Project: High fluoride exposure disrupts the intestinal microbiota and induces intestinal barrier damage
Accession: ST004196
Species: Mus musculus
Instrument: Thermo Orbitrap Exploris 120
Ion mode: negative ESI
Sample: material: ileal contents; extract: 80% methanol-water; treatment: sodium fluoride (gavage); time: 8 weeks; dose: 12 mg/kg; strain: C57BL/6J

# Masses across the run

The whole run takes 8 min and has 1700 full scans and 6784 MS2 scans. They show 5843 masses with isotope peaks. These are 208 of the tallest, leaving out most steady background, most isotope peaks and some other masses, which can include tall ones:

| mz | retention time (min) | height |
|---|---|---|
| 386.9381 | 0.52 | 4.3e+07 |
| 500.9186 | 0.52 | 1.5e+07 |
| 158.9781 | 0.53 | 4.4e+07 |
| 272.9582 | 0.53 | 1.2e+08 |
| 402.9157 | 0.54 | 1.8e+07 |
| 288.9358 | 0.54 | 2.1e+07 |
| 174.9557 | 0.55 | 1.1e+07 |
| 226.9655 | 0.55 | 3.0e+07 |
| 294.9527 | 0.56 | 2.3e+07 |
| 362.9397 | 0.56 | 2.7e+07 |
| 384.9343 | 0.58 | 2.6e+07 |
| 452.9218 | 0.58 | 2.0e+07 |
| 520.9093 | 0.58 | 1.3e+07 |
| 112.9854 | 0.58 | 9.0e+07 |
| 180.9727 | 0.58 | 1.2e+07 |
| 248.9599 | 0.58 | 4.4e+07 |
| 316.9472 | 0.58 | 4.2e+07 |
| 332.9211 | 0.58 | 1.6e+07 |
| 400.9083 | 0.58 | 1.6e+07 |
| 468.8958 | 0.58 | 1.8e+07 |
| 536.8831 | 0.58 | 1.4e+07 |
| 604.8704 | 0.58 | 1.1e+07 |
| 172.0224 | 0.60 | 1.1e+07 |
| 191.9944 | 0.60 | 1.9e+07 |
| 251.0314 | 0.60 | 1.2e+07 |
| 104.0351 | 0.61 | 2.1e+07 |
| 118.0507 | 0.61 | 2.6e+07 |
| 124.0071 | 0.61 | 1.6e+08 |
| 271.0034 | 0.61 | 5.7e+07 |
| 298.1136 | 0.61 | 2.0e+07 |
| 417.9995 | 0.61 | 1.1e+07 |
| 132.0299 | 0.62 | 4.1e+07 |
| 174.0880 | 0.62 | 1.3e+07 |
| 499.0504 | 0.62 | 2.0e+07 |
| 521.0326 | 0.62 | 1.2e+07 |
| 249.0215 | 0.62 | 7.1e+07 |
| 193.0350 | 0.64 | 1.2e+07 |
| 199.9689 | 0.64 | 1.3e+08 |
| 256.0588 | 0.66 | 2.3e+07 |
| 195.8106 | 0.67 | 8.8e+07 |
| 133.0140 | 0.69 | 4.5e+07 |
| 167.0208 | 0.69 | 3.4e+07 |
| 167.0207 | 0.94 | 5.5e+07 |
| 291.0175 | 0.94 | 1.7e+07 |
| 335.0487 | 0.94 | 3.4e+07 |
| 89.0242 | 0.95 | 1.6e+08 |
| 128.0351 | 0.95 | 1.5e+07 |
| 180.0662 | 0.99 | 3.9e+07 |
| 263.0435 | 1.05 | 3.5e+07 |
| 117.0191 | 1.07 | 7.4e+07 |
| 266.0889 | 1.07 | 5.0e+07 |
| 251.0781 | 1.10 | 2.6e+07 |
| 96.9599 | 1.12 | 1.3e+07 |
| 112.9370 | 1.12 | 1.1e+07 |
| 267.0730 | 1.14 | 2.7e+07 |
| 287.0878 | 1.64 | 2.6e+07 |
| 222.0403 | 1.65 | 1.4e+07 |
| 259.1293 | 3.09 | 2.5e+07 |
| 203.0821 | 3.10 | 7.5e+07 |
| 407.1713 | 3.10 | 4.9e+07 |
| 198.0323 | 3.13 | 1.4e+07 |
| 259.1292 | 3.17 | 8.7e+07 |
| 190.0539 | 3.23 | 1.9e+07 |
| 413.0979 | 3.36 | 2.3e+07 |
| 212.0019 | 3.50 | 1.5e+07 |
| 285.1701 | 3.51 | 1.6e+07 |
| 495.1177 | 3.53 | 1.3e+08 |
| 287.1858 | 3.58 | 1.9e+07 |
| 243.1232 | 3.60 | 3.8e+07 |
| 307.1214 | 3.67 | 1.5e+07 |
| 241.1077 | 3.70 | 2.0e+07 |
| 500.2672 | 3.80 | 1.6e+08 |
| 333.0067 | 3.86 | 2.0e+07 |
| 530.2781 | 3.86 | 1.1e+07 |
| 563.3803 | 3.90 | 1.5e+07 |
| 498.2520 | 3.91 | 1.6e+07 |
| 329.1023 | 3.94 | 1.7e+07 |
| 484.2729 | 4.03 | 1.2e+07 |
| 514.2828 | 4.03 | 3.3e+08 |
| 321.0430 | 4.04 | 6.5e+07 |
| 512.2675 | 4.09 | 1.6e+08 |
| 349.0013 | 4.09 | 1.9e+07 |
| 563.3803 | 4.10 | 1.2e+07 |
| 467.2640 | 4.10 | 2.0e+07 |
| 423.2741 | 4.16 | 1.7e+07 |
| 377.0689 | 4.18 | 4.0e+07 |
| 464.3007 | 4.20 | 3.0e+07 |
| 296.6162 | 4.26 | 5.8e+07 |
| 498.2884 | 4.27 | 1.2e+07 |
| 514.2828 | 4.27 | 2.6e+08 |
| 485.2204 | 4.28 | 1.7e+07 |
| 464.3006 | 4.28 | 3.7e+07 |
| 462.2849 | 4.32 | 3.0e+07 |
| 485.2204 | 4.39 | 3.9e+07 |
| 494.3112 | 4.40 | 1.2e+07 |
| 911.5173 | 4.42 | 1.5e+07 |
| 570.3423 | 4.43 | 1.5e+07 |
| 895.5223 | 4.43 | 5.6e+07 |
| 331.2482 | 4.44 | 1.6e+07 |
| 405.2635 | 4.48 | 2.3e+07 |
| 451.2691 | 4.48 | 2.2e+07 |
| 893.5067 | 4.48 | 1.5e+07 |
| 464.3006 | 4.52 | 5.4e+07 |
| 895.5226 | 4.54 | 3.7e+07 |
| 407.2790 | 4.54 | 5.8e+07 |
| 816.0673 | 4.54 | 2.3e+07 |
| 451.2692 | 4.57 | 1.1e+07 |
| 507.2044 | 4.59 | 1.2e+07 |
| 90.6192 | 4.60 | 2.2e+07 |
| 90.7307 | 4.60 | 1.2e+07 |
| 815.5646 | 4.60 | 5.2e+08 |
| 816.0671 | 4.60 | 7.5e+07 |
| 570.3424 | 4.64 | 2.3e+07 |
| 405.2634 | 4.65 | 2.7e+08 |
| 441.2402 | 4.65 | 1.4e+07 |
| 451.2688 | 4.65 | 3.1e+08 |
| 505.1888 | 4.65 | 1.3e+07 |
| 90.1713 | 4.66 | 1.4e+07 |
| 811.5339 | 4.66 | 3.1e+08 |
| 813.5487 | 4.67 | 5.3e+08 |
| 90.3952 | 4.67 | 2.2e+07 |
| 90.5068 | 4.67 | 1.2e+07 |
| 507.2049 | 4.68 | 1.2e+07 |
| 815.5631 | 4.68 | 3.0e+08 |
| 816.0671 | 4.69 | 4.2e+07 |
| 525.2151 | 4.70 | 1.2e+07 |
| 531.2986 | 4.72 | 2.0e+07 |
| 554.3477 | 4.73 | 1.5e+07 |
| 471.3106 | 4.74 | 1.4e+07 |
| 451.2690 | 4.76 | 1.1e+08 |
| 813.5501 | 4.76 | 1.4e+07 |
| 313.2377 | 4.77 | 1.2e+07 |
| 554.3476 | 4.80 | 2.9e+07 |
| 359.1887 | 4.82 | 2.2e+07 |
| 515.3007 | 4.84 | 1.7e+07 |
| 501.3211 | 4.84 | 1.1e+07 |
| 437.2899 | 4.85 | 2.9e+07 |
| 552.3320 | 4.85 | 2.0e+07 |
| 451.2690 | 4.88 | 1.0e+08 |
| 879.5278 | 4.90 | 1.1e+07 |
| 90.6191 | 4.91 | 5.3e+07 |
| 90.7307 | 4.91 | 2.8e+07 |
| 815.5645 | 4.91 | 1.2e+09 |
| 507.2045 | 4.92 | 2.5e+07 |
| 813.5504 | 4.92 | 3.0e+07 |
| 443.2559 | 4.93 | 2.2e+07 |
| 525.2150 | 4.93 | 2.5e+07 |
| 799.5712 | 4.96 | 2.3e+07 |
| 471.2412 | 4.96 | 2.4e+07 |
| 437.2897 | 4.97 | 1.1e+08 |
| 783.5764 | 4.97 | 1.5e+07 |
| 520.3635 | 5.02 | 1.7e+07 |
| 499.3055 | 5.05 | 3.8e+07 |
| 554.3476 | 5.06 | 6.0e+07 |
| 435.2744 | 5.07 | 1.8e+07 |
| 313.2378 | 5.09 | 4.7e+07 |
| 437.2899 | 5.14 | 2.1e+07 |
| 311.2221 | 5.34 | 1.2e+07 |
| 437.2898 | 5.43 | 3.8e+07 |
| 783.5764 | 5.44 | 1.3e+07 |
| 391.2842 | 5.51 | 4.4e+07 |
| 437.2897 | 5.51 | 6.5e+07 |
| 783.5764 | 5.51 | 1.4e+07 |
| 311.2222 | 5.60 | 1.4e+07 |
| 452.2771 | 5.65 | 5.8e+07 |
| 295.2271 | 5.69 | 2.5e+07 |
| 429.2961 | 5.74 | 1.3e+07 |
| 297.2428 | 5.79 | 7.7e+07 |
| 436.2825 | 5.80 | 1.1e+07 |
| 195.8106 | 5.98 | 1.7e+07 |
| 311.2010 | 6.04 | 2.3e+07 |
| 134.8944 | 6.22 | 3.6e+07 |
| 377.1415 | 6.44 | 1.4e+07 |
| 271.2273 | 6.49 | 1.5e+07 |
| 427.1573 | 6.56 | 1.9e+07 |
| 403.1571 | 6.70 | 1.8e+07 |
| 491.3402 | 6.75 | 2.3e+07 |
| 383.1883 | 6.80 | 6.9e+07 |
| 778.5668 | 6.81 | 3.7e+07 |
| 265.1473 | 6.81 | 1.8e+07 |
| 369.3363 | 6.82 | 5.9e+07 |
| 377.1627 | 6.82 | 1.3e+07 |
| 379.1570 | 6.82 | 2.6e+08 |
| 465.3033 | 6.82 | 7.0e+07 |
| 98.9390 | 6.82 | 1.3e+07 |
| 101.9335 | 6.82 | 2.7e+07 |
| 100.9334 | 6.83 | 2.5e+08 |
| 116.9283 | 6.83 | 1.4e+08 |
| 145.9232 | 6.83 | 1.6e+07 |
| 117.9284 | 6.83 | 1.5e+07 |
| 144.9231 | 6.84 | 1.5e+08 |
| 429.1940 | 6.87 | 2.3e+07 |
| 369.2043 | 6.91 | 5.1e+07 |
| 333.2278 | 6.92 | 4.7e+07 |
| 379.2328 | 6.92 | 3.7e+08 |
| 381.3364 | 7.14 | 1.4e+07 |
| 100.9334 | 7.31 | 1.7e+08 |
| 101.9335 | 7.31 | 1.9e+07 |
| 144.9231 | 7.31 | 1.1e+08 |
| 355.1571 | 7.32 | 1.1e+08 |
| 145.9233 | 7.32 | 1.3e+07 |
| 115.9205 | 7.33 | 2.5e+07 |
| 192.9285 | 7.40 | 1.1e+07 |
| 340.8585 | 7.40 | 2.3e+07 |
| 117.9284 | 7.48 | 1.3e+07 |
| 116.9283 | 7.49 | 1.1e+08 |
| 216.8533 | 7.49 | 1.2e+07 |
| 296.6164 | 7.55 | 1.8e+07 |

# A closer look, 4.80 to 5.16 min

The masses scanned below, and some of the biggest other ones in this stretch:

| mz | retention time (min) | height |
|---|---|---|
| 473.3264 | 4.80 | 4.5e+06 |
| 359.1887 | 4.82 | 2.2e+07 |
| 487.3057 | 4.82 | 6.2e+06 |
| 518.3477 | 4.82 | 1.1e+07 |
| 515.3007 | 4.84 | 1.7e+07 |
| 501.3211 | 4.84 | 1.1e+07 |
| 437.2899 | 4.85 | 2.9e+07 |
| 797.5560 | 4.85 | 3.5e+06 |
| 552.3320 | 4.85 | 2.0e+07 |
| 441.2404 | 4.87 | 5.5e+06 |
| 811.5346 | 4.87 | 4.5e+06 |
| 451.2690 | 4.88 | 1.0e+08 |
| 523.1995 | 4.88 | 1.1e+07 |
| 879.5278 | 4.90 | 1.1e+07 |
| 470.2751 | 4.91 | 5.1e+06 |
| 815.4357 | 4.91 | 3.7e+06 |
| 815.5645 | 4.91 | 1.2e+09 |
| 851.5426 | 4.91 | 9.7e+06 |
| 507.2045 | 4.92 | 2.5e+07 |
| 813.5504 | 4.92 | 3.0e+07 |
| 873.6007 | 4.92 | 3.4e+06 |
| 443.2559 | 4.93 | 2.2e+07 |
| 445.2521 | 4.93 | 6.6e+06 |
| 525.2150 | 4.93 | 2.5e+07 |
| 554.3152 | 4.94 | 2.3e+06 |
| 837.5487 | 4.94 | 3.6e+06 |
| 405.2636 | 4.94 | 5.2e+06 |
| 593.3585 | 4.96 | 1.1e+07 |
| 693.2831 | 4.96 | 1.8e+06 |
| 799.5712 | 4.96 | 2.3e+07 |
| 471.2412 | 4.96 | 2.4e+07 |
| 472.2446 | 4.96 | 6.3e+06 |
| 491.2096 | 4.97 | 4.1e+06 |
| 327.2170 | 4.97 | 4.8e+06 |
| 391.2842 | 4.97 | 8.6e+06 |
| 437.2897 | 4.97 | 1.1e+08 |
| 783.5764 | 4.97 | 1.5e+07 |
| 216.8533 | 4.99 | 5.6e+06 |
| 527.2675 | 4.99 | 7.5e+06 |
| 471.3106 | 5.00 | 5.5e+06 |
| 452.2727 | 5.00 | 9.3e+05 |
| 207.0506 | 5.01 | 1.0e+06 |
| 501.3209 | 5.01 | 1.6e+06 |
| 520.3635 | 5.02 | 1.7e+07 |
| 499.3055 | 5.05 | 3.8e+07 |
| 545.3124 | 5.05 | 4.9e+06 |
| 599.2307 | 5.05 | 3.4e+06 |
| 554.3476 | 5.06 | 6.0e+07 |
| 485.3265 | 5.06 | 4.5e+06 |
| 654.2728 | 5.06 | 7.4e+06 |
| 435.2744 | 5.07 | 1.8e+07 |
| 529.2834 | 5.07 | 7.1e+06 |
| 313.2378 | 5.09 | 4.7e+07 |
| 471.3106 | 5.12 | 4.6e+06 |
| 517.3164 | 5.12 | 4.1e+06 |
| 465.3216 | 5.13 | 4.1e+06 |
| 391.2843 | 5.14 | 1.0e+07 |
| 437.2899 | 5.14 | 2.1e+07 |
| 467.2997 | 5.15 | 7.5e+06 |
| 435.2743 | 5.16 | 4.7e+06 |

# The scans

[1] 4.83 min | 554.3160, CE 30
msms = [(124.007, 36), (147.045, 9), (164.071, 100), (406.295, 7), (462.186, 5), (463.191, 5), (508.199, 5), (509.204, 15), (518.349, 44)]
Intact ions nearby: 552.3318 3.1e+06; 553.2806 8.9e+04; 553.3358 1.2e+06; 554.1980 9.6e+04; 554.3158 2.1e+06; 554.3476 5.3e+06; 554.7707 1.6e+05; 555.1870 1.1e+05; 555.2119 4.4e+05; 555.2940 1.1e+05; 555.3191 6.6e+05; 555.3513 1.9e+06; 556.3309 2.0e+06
Ion C29H48NO7S-, likely [M-H]- of C29H49NO7S; structure open. A better scan would help confirm this. The spectrum may be mixed.
Annotated peaks:
- m/z 124.007 C2H6NO3S-
- m/z 147.045 C9H7O2-
- m/z 164.071 C9H10NO2-
- m/z 406.295 C24H40NO4-

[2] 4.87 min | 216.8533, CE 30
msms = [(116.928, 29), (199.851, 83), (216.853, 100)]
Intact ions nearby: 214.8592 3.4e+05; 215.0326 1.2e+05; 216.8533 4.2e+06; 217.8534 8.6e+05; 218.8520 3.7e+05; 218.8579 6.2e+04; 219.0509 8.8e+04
Reads as inorganic or metal-containing ion.

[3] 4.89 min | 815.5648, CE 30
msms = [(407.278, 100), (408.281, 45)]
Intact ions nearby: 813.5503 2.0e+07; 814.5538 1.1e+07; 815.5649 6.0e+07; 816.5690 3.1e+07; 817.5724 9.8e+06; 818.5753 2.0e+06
The ion is C48H79O10-.

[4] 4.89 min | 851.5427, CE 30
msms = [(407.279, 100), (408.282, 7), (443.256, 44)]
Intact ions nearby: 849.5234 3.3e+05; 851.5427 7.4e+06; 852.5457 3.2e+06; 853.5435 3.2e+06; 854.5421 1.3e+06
The ion is C48H80ClO10-. Another ion of the same compound would help confirm this.
Annotated peaks:
- m/z 407.279 C24H39O5-
- m/z 443.256 C24H40ClO5-

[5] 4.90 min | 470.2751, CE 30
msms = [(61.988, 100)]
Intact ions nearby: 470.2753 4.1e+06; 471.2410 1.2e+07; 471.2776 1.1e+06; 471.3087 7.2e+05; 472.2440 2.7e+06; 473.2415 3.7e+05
Tentative composition C24H40NO8-.

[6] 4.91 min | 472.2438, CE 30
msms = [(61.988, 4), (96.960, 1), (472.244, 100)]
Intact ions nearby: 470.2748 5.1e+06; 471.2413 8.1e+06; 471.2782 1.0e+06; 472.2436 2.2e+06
The ion is C24H39O7S-. What was isolated is the M+1 isotope of that ion.

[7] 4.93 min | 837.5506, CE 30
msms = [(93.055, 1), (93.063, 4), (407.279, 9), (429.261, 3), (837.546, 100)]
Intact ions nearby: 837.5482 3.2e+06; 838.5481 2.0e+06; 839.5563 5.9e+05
Appears at about the same time as scan 4, and the two masses fit one molecule, C48H80O10, as [M+Cl]- there and [M+Na-2H]- here. So this ion is probably C48H78NaO10-.
Annotated peaks:
- m/z 93.055 C3H9O3-
- m/z 407.279 C24H39O5-
- m/z 429.261 C24H38NaO5-
- m/z 837.546 C48H78NaO10- (precursor)

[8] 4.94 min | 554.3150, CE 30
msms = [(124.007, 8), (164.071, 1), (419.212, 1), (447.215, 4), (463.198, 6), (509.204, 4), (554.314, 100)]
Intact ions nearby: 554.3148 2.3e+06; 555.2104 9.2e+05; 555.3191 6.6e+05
Ion C29H48NO7S-, likely [M-H]- of C29H49NO7S; structure open.

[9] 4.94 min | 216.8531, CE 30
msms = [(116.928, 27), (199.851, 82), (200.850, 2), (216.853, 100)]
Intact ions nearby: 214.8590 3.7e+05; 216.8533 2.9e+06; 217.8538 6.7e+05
Reads as inorganic or metal-containing ion.

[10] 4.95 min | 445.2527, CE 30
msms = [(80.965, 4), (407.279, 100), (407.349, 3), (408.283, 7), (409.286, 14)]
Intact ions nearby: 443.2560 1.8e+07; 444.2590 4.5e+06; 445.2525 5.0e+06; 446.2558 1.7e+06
Likely cholic acid, CC(CCC(=O)O)C1CCC2C3C(O)CC4CC(O)CCC4(C)C3CC(O)C12C or a close isomer (C24H40O5, [M+Cl]-). What was isolated is the M+2 isotope of that ion.

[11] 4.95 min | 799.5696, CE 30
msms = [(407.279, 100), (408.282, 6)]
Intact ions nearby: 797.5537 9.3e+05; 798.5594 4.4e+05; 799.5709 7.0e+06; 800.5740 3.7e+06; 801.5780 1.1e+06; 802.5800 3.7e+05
Tentative composition C48H79O9-.
Ranked candidates for C48H80O9 [M-H]-:
- 0.25 CC(CCC(=O)O)C1CCC(C)C2C(O)CC3CC(OC(=O)CCC(C)C4CCC5C6C(O)CC7CC(O)CCC7(C)C6CC(O)C45C)CCC3(C)C2CC(O)C1
- 0.75 other
Annotated peaks:
- m/z 407.279 C24H39O5-

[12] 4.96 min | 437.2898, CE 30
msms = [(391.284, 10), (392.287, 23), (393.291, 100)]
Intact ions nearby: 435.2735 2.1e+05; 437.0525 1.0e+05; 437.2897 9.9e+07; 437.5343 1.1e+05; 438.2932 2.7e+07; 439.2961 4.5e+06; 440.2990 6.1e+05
Tentative composition C25H41O6-. Some main peaks are unassigned, so the spectrum may be mixed.

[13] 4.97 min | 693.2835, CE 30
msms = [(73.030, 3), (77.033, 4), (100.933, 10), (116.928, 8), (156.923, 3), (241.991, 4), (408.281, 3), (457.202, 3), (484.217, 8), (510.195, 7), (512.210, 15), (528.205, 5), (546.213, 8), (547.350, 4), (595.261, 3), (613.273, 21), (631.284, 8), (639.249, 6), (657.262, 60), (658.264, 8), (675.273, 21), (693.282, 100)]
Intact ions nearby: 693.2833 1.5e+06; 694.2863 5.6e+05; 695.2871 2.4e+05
Neutral losses: H2O to 675.273, 2 H2O to 657.262. No formula scored well. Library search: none.

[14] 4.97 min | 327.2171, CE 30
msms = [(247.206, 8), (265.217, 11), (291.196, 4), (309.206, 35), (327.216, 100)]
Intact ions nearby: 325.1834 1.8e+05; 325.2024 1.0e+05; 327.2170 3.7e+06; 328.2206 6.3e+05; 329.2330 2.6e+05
Ion C18H31O5-, likely [M-H]- of C18H32O5; structure open.
Annotated peaks:
- m/z 247.206 C17H27O- loss of CH4O4
- m/z 265.217 C17H29O2- loss of CH2O3
- m/z 291.196 C18H27O3- loss of 2 H2O
- m/z 309.206 C18H29O4- loss of H2O
- m/z 327.216 C18H31O5- (precursor)

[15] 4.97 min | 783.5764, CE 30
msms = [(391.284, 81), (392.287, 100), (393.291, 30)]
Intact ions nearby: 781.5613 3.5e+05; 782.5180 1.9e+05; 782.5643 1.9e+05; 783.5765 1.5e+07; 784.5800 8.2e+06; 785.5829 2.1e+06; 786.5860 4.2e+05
Appears at about the same time as scan 12, and the two masses fit one molecule, C24H40O4, as [M+HCOO]- there and [2M-H]- here. So this ion is probably C48H79O8-.

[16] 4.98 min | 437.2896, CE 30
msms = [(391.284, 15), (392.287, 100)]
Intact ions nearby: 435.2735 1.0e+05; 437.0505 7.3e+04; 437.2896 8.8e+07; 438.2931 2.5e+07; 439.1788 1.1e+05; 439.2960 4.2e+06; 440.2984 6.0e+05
Tentative composition C25H41O6-. Some main peaks are unassigned, so the spectrum may be mixed.

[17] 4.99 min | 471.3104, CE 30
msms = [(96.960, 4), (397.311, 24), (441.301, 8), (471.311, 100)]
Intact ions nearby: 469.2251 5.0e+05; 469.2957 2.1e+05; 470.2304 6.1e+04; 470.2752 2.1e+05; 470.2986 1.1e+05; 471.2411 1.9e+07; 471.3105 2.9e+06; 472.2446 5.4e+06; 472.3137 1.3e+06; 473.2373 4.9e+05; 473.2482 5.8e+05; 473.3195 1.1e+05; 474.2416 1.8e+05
The ion is C29H43O5-.
Annotated peaks:
- m/z 397.311 C27H41O2- loss of C2H2O3
- m/z 441.301 C28H41O4- loss of CH2O
- m/z 471.311 C29H43O5- (precursor)

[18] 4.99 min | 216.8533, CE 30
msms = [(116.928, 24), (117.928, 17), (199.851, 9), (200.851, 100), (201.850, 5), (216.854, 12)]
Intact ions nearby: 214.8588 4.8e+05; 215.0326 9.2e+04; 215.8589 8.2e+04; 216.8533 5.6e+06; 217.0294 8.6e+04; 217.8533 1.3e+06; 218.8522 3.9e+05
Reads as inorganic or metal-containing ion.

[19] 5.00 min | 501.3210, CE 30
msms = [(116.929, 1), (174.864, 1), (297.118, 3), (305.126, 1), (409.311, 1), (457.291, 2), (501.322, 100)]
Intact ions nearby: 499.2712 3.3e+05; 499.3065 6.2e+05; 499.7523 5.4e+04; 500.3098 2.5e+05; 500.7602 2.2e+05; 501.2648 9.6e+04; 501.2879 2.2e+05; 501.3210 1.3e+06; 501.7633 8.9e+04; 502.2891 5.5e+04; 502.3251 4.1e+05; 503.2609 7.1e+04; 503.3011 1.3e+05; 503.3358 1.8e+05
Tentative composition C30H45O6-. A better scan would help confirm this.

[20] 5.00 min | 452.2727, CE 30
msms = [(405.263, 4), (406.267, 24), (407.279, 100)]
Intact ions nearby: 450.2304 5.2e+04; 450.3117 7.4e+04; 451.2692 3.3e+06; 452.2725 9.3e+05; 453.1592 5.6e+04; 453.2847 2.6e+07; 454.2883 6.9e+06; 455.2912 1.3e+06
The ion is C25H39O7-. Likely class: Steroids and steroid derivatives. What was isolated is the M+1 isotope of that ion.

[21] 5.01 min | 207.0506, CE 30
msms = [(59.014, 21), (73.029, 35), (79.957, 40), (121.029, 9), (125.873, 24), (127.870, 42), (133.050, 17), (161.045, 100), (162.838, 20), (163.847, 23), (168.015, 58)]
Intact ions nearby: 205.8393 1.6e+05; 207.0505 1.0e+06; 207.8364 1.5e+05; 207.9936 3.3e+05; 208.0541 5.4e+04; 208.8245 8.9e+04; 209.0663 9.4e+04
The ion is C7H11O7-. Some main peaks are unassigned, so the spectrum may be mixed.

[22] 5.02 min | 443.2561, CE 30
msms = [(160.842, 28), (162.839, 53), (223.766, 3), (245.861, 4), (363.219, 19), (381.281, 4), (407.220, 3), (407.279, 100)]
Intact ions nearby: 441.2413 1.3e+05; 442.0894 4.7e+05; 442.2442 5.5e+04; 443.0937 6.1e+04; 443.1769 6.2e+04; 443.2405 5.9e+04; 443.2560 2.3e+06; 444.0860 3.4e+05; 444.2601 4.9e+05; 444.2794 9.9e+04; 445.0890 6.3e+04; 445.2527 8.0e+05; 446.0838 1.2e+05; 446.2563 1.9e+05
Tentatively cholic acid, CC(CCC(=O)O)C1CCC2C3C(O)CC4CC(O)CCC4(C)C3CC(O)C12C (C24H40O5, [M+Cl]-).

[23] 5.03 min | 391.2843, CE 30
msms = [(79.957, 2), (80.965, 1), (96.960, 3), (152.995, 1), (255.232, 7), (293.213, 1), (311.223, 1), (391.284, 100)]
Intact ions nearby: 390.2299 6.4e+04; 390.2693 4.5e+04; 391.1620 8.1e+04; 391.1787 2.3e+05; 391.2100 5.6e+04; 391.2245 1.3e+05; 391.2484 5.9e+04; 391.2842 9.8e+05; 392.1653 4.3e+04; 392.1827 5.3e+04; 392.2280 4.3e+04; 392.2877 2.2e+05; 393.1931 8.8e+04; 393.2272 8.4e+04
Elutes with scan 12, and the two masses fit one molecule, C24H40O4, as [M+HCOO]- there and [M-H]- here. So this ion is probably C24H39O4-.
Annotated peaks:
- m/z 255.232 C16H31O2-
- m/z 293.213 C18H29O3- loss of C6H10O
- m/z 311.223 C18H31O4- loss of C6H8
- m/z 391.284 C24H39O4- (precursor)

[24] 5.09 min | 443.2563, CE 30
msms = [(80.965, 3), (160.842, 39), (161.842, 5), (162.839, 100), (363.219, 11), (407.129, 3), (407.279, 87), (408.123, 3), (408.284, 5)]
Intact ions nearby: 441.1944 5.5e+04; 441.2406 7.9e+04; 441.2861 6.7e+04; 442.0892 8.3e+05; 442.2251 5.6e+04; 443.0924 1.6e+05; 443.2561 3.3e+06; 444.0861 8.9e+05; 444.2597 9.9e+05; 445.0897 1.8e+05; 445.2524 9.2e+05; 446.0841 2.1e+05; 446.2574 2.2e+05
The ion is C24H40ClO5-. Some main peaks are unassigned, so the spectrum may be mixed.

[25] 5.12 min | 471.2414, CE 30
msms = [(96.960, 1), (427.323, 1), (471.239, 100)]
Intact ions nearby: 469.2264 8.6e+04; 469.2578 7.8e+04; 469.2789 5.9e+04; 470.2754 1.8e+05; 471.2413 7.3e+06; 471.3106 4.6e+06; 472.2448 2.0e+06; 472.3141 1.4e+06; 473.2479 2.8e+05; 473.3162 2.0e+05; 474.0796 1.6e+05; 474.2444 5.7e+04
The ion is C24H39O7S-. A better scan would help confirm this.

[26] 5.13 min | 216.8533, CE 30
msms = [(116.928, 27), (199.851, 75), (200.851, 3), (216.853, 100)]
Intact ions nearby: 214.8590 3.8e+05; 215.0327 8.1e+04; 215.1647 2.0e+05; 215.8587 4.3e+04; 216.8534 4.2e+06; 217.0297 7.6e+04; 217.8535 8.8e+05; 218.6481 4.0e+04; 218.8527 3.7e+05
Reads as inorganic or metal-containing ion.

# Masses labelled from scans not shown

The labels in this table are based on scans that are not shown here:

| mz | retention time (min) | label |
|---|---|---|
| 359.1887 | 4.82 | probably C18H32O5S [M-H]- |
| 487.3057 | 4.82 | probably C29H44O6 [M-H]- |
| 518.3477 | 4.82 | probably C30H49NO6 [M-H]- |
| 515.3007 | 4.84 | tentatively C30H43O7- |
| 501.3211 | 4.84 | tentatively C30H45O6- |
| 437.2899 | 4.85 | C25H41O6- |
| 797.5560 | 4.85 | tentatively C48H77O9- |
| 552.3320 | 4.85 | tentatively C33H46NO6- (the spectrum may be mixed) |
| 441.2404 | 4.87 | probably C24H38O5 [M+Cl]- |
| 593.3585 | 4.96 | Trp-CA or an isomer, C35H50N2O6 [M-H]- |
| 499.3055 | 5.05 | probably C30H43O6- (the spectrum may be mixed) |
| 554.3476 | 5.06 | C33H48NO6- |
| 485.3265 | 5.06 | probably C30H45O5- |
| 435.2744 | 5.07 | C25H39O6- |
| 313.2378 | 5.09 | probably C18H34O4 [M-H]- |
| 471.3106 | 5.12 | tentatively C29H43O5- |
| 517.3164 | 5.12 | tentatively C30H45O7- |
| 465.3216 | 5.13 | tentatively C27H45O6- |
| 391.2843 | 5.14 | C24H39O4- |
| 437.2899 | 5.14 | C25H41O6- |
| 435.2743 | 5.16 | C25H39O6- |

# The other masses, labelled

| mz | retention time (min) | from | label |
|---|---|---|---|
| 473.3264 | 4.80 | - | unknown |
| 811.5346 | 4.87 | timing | probably [2M-H]- of the molecule that gives 441.2404 (C24H38O5) |
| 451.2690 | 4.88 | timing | probably [M+HCOO]- of the molecule that gives 441.2404 (C24H38O5) |
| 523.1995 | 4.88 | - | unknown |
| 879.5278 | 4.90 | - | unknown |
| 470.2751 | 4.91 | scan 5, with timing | probably [M+NO3]- of the molecule that gives 443.2559 (tentatively cholic acid) |
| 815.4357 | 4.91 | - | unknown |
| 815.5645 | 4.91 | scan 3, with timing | probably [2M-H]- of the molecule that gives 443.2559 (tentatively cholic acid) |
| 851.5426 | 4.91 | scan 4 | probably C48H80ClO10- |
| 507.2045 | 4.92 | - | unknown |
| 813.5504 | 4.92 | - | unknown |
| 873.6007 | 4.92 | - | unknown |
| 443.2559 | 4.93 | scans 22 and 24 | tentatively cholic acid, C24H40O5 [M+Cl]- |
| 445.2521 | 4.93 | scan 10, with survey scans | probably an isotope peak of 443.2559 |
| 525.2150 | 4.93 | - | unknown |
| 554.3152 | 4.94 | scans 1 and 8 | probably C29H49NO7S [M-H]- (the spectrum may be mixed) |
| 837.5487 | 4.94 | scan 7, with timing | probably [2M+Na-2H]- of the molecule that gives 443.2559 (tentatively cholic acid) |
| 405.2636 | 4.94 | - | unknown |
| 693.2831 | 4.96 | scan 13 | unknown |
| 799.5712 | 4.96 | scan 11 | tentatively C48H79O9- |
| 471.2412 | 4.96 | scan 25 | probably C24H39O7S- |
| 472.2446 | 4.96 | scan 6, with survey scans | probably an isotope peak of 471.2412 |
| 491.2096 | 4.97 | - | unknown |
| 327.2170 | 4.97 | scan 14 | probably C18H32O5 [M-H]- |
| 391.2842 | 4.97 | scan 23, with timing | probably [M-H]- of the molecule that gives 437.2897 (tentatively C24H40O4) |
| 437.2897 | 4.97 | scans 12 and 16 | tentatively C25H41O6- (the spectrum may be mixed), which with 391.2842 and 783.5764 fits [M+HCOO]- of C24H40O4 |
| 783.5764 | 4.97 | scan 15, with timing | probably [2M-H]- of the molecule that gives 437.2897 (tentatively C24H40O4) |
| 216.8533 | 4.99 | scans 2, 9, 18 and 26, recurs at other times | probably an inorganic or metal-containing ion (perhaps background, or a peak's tail) |
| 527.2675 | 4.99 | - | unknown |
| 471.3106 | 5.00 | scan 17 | C29H43O5- |
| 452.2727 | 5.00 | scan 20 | perhaps an isotope peak of C25H39O7- |
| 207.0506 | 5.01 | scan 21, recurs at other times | probably C7H11O7- (the spectrum may be mixed) (perhaps background, or a peak's tail) |
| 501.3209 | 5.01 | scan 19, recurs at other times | tentatively C30H45O6- (perhaps background, or a peak's tail) |
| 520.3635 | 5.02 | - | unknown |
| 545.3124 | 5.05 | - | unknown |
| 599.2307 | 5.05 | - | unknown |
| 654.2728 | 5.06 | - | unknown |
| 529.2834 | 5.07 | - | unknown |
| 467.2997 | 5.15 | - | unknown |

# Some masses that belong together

- At 4.87 min, 3 masses probably come from one molecule, C24H38O5: 441.2404 [M+Cl]-, 451.2690 [M+HCOO]- and 811.5346 [2M-H]-.
- At 4.93 min, 4 masses probably come from one molecule, tentatively cholic acid (C24H40O5): 443.2559 [M+Cl]-, 470.2751 [M+NO3]-, 815.5645 [2M-H]- and 837.5487 [2M+Na-2H]-.
- At 4.97 min, 3 masses probably come from one molecule, C24H40O4: 437.2897 [M+HCOO]-, 391.2842 [M-H]- and 783.5764 [2M-H]-.